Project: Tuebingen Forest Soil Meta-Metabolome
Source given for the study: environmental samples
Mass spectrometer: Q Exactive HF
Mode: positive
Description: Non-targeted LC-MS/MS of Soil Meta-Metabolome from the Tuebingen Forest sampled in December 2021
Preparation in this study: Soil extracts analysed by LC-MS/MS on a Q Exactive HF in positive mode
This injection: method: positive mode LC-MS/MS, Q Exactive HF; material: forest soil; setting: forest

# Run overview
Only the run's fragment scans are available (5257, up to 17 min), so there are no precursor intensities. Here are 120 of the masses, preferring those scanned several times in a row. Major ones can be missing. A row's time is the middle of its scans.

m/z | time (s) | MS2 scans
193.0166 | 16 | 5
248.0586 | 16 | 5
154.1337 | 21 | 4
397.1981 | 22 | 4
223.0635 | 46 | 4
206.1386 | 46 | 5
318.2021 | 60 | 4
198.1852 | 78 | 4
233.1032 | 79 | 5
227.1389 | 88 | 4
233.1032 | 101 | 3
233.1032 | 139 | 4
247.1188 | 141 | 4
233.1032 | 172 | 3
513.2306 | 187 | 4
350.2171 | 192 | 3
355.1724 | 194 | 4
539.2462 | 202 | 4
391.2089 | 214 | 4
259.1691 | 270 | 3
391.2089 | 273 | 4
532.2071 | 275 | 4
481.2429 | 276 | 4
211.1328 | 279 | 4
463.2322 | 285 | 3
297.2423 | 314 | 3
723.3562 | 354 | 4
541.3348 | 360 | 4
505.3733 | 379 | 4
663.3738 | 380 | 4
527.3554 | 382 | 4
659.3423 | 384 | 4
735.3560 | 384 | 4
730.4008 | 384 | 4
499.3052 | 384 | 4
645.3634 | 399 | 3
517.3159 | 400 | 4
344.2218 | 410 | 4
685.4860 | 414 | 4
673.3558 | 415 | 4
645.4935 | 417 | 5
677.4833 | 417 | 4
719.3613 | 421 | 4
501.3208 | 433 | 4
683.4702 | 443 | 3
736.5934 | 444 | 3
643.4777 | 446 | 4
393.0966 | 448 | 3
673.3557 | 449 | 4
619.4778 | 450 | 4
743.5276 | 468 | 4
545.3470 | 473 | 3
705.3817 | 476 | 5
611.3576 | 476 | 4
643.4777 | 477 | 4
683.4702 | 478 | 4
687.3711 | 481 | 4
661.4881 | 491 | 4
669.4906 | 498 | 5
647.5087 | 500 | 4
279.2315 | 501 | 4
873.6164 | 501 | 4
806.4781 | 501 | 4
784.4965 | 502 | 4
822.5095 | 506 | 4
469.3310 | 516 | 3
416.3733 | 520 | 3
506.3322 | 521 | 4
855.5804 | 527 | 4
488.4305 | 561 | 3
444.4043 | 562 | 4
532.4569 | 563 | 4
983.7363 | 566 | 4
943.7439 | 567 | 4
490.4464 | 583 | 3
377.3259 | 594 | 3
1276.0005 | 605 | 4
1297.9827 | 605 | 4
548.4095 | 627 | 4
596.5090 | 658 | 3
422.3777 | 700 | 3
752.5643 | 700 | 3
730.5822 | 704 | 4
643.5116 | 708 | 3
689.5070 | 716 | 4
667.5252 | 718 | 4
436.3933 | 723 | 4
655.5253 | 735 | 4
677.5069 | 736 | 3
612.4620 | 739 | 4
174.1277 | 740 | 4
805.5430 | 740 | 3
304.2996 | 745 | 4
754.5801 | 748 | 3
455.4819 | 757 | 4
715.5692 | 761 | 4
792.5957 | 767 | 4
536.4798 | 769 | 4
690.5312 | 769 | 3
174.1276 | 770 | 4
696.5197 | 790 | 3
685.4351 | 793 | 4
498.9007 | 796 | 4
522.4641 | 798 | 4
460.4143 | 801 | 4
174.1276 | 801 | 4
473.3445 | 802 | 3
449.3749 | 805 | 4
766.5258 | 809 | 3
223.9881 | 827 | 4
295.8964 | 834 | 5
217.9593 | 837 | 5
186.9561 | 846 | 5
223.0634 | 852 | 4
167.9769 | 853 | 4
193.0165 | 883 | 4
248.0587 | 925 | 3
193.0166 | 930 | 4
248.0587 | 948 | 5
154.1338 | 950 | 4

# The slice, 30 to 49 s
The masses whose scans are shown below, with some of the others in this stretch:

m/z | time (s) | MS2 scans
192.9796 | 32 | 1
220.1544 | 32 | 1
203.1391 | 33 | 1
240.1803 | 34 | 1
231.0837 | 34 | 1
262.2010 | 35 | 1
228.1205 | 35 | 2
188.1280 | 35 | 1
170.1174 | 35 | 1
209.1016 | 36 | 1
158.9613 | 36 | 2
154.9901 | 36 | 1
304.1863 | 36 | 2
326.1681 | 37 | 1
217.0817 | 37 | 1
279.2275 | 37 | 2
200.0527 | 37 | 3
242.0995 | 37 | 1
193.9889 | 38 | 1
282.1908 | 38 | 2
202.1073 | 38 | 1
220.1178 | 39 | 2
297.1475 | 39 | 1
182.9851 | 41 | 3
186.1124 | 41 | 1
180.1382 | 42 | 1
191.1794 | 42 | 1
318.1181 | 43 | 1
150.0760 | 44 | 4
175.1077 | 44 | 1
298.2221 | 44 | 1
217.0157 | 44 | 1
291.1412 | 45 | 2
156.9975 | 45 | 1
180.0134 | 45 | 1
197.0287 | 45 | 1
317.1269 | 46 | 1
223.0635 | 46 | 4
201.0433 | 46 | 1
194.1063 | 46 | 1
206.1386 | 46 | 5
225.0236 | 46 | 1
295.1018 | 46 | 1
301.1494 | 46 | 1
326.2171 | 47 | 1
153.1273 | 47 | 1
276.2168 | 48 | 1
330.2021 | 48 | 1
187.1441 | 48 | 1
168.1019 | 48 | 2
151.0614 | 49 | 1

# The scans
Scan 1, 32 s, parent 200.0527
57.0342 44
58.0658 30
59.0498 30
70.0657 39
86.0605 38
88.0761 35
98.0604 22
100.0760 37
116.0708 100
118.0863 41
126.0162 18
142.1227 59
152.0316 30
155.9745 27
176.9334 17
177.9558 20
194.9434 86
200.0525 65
Fragments with one fitting formula: 116.0708 C5H10NO2+, 100.0760 C5H10NO+, 98.0604 C5H8NO+, 88.0761 C4H10NO+, 86.0605 C4H8NO+, 70.0657 C4H8N+. Often a marker: 70.0657 (proline immonium); isomers are possible.

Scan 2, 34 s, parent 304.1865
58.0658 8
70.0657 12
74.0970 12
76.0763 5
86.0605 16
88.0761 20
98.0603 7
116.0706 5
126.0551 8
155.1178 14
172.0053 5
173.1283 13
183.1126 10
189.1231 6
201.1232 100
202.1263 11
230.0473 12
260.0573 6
Best ion formula, uncertain: C13H26N3O5+.
Peaks: 58.0658: C3H8N+; 70.0657: C4H8N+; 74.0970: C4H12N+; 76.0763: C3H10NO+; 86.0605: C4H8NO+; 88.0761: C4H10NO+; 98.0603: C5H8NO+; 116.0706: C5H10NO2+ loss of C8H16N2O3; 126.0551: C6H8NO2+ loss of C7H18N2O3; 155.1178: C8H15N2O+ loss of C5H11NO4; 173.1283: C8H17N2O2+ loss of C5H9NO3; 183.1126: C9H15N2O2+ loss of C4H11NO3; 189.1231: C8H17N2O3+ loss of C5H9NO2; 201.1232: C9H17N2O3+ loss of C4H9NO2

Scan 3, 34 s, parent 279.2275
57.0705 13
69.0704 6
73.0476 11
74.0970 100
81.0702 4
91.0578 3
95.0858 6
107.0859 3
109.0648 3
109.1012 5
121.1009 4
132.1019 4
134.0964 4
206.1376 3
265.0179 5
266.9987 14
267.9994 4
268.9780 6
Fragments with one fitting formula: 69.0704 C5H9+.

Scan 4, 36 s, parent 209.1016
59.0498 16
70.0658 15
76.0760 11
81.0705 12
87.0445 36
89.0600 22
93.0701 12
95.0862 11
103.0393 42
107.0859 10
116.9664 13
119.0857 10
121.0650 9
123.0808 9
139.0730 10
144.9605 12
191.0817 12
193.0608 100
Fragments with one fitting formula: 123.0808 C8H11O+, 121.0650 C8H9O+, 119.0857 C9H11+, 107.0859 C8H11+, 103.0393 C4H7O3+, 93.0701 C7H9+, 89.0600 C4H9O2+, 87.0445 C4H7O2+, 76.0760 C3H10NO+. Often a marker: 89.0600 (polyethylene glycol unit); isomers are possible.

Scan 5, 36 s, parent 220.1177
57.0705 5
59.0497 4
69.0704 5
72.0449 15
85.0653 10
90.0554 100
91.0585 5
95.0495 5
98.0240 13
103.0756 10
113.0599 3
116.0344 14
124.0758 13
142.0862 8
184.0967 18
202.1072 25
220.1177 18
C9H17NO5, seen as [M+H]+. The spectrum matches pantothenic acid, CC(C)(CO)C(O)C(=O)NCCC(=O)O (MSI level 2). Isomers are not excluded.
Peaks: 57.0705: C4H9+ loss of C5H9NO5; 59.0497: C3H7O+ loss of C6H11NO4; 69.0704: C5H9+ loss of C4H9NO5; 72.0449: C3H6NO+ loss of C6H12O4; 85.0653: C5H9O+ loss of C4H9NO4; 90.0554: C3H8NO2+ loss of C6H10O3; 95.0495: C6H7O+; 98.0240: C4H4NO2+; 103.0756: C5H11O2+ (piece *C(O)C(C)(C)CO); 113.0599: C6H9O2+ loss of C3H9NO3; 116.0344: C4H6NO3+ (piece *C(=O)NCCC(=O)O); 124.0758: C7H10NO+; 142.0862: C7H12NO2+ loss of C2H6O3; 184.0967: C9H14NO3+ loss of 2 H2O; 202.1072: C9H16NO4+ loss of H2O; 220.1177: precursor

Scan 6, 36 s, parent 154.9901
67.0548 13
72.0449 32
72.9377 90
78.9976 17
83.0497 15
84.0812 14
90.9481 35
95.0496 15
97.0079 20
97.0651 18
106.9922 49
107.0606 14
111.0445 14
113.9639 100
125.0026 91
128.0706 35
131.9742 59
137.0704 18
Probably not a sample metabolite as such: iron adduct ion, FeC4H7N2O+.

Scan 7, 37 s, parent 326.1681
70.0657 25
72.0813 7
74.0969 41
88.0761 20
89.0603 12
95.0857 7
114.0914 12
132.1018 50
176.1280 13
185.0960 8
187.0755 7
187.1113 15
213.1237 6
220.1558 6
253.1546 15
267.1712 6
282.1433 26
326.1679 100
Best ion formula, uncertain: C13H25N3NaO5+. Another ion of the same compound would help confirm this.
Peaks: 70.0657: C4H8N+; 72.0813: C4H10N+; 74.0969: C4H12N+; 88.0761: C4H10NO+; 89.0603: C4H9O2+; 95.0857: C7H11+; 114.0914: C6H12NO+; 132.1018: C6H14NO2+ loss of C7H11N2NaO3; 176.1280: C8H18NO3+ loss of C5H7N2NaO2; 187.0755: C12H11O2+; 187.1113: C11H13N3+•; 213.1237: C10H17N2O3+ loss of C3H8NNaO2; 253.1546: C13H21N2O3+; 282.1433: C11H21N3NaO4+ loss of C2H4O; 326.1679: precursor

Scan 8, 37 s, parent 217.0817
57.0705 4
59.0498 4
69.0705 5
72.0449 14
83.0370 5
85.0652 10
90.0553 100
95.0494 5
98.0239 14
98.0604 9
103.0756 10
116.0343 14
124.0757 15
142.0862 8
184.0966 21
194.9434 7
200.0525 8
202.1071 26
Ion C8H13N2O5+, likely [M+H]+ of C8H12N2O5; structure open.
Peaks: 57.0705: C4H9+ loss of C4H4N2O5; 69.0705: C5H9+ loss of C3H4N2O5; 72.0449: C3H6NO+ loss of C5H7NO4; 85.0652: C5H9O+ loss of C3H4N2O4; 90.0553: C3H8NO2+ loss of C5H5NO3; 95.0494: C6H7O+ loss of C2H6N2O4; 98.0239: C4H4NO2+ loss of C4H9NO3; 98.0604: C5H8NO+ loss of C3H5NO4; 103.0756: C5H11O2+ loss of C3H2N2O3; 116.0343: C4H6NO3+ loss of C4H7NO2; 124.0757: C7H10NO+ loss of CH3NO4; 142.0862: C7H12NO2+ loss of CHNO3

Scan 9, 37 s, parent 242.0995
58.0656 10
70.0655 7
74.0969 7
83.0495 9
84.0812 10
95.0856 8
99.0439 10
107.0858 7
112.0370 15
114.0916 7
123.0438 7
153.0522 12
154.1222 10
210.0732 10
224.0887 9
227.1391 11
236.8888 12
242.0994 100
Appears at about the same time as scan 5, and the two masses fit one molecule, C9H17NO5, as [M+H]+ there and [M+Na]+ here. Likely pantothenic acid, CC(C)(CO)C(O)C(=O)NCCC(=O)O (C9H17NO5, [M+Na]+). Another ion of the same compound would help confirm this.
Peaks: 58.0656: C3H8N+ loss of C6H9NaO5; 70.0655: C4H8N+ loss of C5H9NaO5; 74.0969: C4H12N+ loss of C5H5NaO5; 83.0495: C5H7O+ loss of C4H10NNaO4; 84.0812: C5H10N+ loss of C4H7NaO5; 95.0856: C7H11+ loss of C2H6NNaO5; 99.0439: C5H7O2+ loss of C4H10NNaO3; 107.0858: C8H11+; 112.0370: C3H7NNaO2+ loss of C6H10O3; 114.0916: C6H12NO+ loss of C3H5NaO4; 123.0438: C7H7O2+; 153.0522: C6H10NaO3+ loss of C3H7NO2; 210.0732: C8H13NNaO4+ loss of CH4O; 224.0887: C9H15NNaO4+ loss of H2O; 242.0994: precursor

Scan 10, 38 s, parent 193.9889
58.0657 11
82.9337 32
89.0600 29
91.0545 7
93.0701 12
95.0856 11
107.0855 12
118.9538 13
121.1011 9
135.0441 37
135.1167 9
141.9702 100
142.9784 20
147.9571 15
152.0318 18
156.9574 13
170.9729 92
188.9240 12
No annotation.

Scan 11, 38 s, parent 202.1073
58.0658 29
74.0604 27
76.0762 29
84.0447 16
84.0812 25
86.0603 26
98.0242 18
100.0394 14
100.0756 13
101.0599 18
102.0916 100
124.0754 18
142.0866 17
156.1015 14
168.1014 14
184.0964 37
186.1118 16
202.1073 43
The ion is C9H16NO4+.
Peaks: 58.0658: C3H8N+ loss of C6H8O4; 74.0604: C3H8NO+ loss of C6H8O3; 76.0762: C3H10NO+ loss of C6H6O3; 84.0447: C4H6NO+ loss of C5H10O3; 84.0812: C5H10N+ loss of C4H6O4; 86.0603: C4H8NO+ loss of C5H8O3; 98.0242: C4H4NO2+ loss of C5H12O2; 100.0394: C4H6NO2+ loss of C5H10O2; 100.0756: C5H10NO+ loss of C4H6O3; 101.0599: C5H9O2+ loss of C4H7NO2; 102.0916: C5H12NO+ loss of C4H4O3; 124.0754: C7H10NO+ loss of C2H6O3; 142.0866: C7H12NO2+ loss of C2H4O2; 156.1015: C8H14NO2+ loss of CH2O2; 184.0964: C9H14NO3+ loss of H2O; 202.1073: precursor

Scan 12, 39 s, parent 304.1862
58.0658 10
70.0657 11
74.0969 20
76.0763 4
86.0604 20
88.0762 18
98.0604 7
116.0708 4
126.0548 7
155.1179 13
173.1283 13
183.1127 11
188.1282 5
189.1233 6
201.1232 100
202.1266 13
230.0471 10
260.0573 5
Best ion formula, uncertain: C13H26N3O5+.
Peaks: 58.0658: C3H8N+; 70.0657: C4H8N+; 74.0969: C4H12N+; 76.0763: C3H10NO+; 86.0604: C4H8NO+; 88.0762: C4H10NO+; 98.0604: C5H8NO+; 116.0708: C5H10NO2+ loss of C8H16N2O3; 126.0548: C6H8NO2+ loss of C7H18N2O3; 155.1179: C8H15N2O+ loss of C5H11NO4; 173.1283: C8H17N2O2+ loss of C5H9NO3; 183.1127: C9H15N2O2+ loss of C4H11NO3; 188.1282: C9H18NO3+ loss of C4H8N2O2; 189.1233: C8H17N2O3+ loss of C5H9NO2; 201.1232: C9H17N2O3+ loss of C4H9NO2

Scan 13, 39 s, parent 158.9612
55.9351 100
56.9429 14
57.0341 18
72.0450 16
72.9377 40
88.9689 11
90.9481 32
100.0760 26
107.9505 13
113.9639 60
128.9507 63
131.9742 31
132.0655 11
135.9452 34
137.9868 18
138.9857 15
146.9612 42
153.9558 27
Likely inorganic or metal-containing ion.

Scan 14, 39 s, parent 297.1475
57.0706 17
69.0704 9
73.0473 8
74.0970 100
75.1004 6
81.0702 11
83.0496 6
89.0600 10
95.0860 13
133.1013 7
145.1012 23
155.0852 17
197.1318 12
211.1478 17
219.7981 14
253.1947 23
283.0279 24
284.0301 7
Mass differences fit C3H2O3 to 211.1478. Fragments with one fitting formula: 155.0852 C12H11+, 95.0860 C7H11+, 89.0600 C4H9O2+, 83.0496 C5H7O+, 81.0702 C6H9+, 74.0970 C4H12N+, 69.0704 C5H9+.

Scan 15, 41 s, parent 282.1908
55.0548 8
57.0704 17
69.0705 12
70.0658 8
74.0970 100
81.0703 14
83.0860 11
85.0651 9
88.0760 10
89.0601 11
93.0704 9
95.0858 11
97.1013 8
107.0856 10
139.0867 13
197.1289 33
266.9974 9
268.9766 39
Best ion formula, uncertain: C12H28NO6+. This spectrum alone may not be enough to confirm it.
Peaks: 55.0548: C4H7+; 57.0704: C4H9+; 69.0705: C5H9+; 81.0703: C6H9+; 83.0860: C6H11+; 85.0651: C5H9O+; 89.0601: C4H9O2+ loss of C8H19NO4; 93.0704: C7H9+; 95.0858: C7H11+; 97.1013: C7H13+; 107.0856: C8H11+

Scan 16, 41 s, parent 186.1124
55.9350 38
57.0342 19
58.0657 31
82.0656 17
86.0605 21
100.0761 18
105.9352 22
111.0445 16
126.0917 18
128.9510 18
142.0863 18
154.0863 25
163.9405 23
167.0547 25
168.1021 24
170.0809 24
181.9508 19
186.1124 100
Ion C9H16NO3+, likely [M+H]+ of C9H15NO3; structure open.
Peaks: 57.0342: C3H5O+ loss of C6H11NO2; 58.0657: C3H8N+ loss of C6H8O3; 82.0656: C5H8N+ loss of C4H8O3; 86.0605: C4H8NO+ loss of C5H8O2; 100.0761: C5H10NO+ loss of C4H6O2; 111.0445: C6H7O2+ loss of C3H9NO; 126.0917: C7H12NO+ loss of C2H4O2; 142.0863: C7H12NO2+ loss of C2H4O; 154.0863: C8H12NO2+ loss of CH4O; 168.1021: C9H14NO2+ loss of H2O; 170.0809: C8H12NO3+ loss of CH4; 186.1124: precursor

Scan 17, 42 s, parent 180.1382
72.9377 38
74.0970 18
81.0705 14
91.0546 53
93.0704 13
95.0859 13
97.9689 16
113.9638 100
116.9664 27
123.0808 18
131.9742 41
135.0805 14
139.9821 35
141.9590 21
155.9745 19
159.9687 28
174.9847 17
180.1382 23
Best ion formula, uncertain: C11H18NO+. Some main peaks are unassigned, so the spectrum may be mixed.

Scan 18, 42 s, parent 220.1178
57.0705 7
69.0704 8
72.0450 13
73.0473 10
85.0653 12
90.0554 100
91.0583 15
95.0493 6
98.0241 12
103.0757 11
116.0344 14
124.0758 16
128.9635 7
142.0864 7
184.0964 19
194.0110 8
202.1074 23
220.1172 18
[M+H]+ of C9H17NO5. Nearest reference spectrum pantothenic acid, CC(C)(CO)C(O)C(=O)NCCC(=O)O; the fit is partial, so an isomer is as likely. (Organooxygen compounds).
Peaks: 57.0705: C4H9+ loss of C5H9NO5; 69.0704: C5H9+ loss of C4H9NO5; 72.0450: C3H6NO+ loss of C6H12O4; 85.0653: C5H9O+ loss of C4H9NO4; 90.0554: C3H8NO2+ loss of C6H10O3; 95.0493: C6H7O+; 98.0241: C4H4NO2+; 103.0757: C5H11O2+ loss of C4H7NO3; 116.0344: C4H6NO3+ loss of C5H12O2; 124.0758: C7H10NO+; 142.0864: C7H12NO2+ loss of C2H6O3; 184.0964: C9H14NO3+ loss of 2 H2O; 202.1074: C9H16NO4+ loss of H2O; 220.1172: precursor

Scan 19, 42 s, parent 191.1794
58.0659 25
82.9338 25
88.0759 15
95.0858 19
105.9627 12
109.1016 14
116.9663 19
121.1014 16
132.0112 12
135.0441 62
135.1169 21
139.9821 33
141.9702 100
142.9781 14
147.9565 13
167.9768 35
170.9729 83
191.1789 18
Best ion formula, uncertain: C14H23+. Some main peaks are unassigned, so the spectrum may be mixed.

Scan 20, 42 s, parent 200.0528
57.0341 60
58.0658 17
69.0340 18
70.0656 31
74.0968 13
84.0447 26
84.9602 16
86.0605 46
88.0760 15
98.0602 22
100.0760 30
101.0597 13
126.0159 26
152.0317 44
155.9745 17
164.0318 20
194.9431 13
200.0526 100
Mass differences fit 2 H2O to 164.0318. Fragments with one fitting formula: 101.0597 C5H9O2+, 100.0760 C5H10NO+, 98.0602 C5H8NO+, 88.0760 C4H10NO+, 86.0605 C4H8NO+, 84.0447 C4H6NO+, 70.0656 C4H8N+, 69.0340 C4H5O+. Often a marker: 84.0447 (glutamate or glutamine fragment), 70.0656 (proline immonium); isomers are possible.

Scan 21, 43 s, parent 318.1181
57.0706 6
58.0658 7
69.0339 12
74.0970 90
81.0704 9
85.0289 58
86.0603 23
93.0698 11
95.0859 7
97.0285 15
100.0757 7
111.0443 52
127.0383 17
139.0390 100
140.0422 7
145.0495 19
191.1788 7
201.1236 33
The ion is C13H20NO8+.
Peaks: 57.0706: C4H9+; 69.0339: C4H5O+; 81.0704: C6H9+; 85.0289: C4H5O2+; 93.0698: C7H9+; 95.0859: C7H11+; 97.0285: C5H5O2+; 111.0443: C6H7O2+; 127.0383: C6H7O3+ loss of C7H13NO5; 139.0390: C7H7O3+ loss of C6H13NO5; 145.0495: C6H9O4+ loss of C7H11NO4

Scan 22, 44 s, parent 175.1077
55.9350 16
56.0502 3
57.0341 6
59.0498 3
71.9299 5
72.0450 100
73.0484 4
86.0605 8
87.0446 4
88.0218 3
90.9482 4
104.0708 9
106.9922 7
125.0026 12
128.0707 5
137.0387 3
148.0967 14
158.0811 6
Best ion formula, uncertain: C7H15N2O3+. This spectrum alone may not be enough to confirm it.
Chance of each structure for C7H14N2O3 [M+H]+: 2-(5-aminopentanoylamino)acetic acid, NCCCCC(=O)NCC(=O)O (in silico) 14%; something else 86%
Peaks: 57.0341: C3H5O+ loss of C4H10N2O2; 72.0450: C3H6NO+ loss of C4H9NO2; 86.0605: C4H8NO+ loss of C3H7NO2; 87.0446: C4H7O2+ loss of C3H8N2O; 104.0708: C4H10NO2+ loss of C3H5NO; 128.0707: C6H10NO2+ loss of CH5NO; 148.0967: C6H14NO3+ loss of HCN; 158.0811: C7H12NO3+ loss of NH3

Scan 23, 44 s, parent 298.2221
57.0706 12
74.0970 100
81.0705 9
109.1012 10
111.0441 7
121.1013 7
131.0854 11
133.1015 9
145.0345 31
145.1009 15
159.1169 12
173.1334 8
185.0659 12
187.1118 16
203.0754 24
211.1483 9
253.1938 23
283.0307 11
No confident match or formula.

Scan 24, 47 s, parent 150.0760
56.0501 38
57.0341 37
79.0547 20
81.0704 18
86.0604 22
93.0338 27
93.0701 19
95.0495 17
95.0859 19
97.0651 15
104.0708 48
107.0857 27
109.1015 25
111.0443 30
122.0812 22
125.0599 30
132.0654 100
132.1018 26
Ion C5H12NO4+, likely [M+H]+ of C5H11NO4; structure open.

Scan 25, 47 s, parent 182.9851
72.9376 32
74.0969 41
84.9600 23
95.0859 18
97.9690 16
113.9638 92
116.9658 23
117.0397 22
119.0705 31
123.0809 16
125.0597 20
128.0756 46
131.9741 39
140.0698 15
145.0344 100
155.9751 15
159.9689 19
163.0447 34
Probably not a sample metabolite as such: iron adduct ion, FeC5H7N2O2+. A better scan would help confirm this.

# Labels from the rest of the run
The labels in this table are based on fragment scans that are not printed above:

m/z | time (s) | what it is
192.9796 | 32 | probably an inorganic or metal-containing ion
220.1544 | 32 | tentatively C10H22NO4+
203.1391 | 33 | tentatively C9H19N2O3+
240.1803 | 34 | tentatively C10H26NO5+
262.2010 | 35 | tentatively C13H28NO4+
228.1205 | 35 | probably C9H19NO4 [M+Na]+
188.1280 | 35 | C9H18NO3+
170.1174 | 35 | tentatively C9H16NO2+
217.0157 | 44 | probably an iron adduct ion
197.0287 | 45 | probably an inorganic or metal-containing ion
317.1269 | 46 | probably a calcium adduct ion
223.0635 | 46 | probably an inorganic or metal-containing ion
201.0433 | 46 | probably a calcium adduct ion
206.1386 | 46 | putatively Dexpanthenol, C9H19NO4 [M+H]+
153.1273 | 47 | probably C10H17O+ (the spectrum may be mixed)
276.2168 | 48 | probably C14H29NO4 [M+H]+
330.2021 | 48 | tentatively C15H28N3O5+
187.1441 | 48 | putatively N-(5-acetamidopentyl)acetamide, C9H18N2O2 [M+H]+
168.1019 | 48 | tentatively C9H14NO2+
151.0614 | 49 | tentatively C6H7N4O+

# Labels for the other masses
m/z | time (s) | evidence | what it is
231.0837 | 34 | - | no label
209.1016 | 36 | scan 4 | no label
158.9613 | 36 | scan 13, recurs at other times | probably an inorganic or metal-containing ion (perhaps background, or a peak's tail)
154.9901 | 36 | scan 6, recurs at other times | probably an iron adduct ion (perhaps background, or a peak's tail)
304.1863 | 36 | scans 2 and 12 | tentatively C13H26N3O5+
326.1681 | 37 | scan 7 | tentatively C13H25N3NaO5+
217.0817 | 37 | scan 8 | probably C8H12N2O5 [M+H]+
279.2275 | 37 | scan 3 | no label
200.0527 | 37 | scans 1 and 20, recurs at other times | no label (perhaps background, or a peak's tail)
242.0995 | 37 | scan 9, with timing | probably [M+Na]+ of the molecule that gives 220.1178 (putatively pantothenic acid)
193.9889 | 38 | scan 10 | no label
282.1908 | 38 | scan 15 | tentatively C12H28NO6+
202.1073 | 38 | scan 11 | C9H16NO4+
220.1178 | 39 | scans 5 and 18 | putatively pantothenic acid, C9H17NO5 [M+H]+
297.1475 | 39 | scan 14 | no label
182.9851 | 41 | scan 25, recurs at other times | probably an iron adduct ion (perhaps background, or a peak's tail)
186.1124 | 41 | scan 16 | probably C9H15NO3 [M+H]+
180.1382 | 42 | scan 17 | tentatively C11H18NO+ (the spectrum may be mixed)
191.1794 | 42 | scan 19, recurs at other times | tentatively C14H23+ (the spectrum may be mixed) (perhaps background, or a peak's tail)
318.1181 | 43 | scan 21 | C13H20NO8+
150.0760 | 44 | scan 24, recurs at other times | probably C5H11NO4 [M+H]+ (perhaps background, or a peak's tail)
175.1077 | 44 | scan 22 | tentatively C7H15N2O3+
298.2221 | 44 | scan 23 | no label
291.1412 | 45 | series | likely an ethoxylated polymer, one of a series with steps of C2H4O
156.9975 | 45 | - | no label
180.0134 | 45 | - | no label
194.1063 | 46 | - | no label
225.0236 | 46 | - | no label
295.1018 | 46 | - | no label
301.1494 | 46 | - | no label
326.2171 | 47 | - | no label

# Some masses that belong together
- At 39 s, 2 masses probably come from one molecule, putatively pantothenic acid (C9H17NO5): 220.1178 [M+H]+ and 242.0995 [M+Na]+.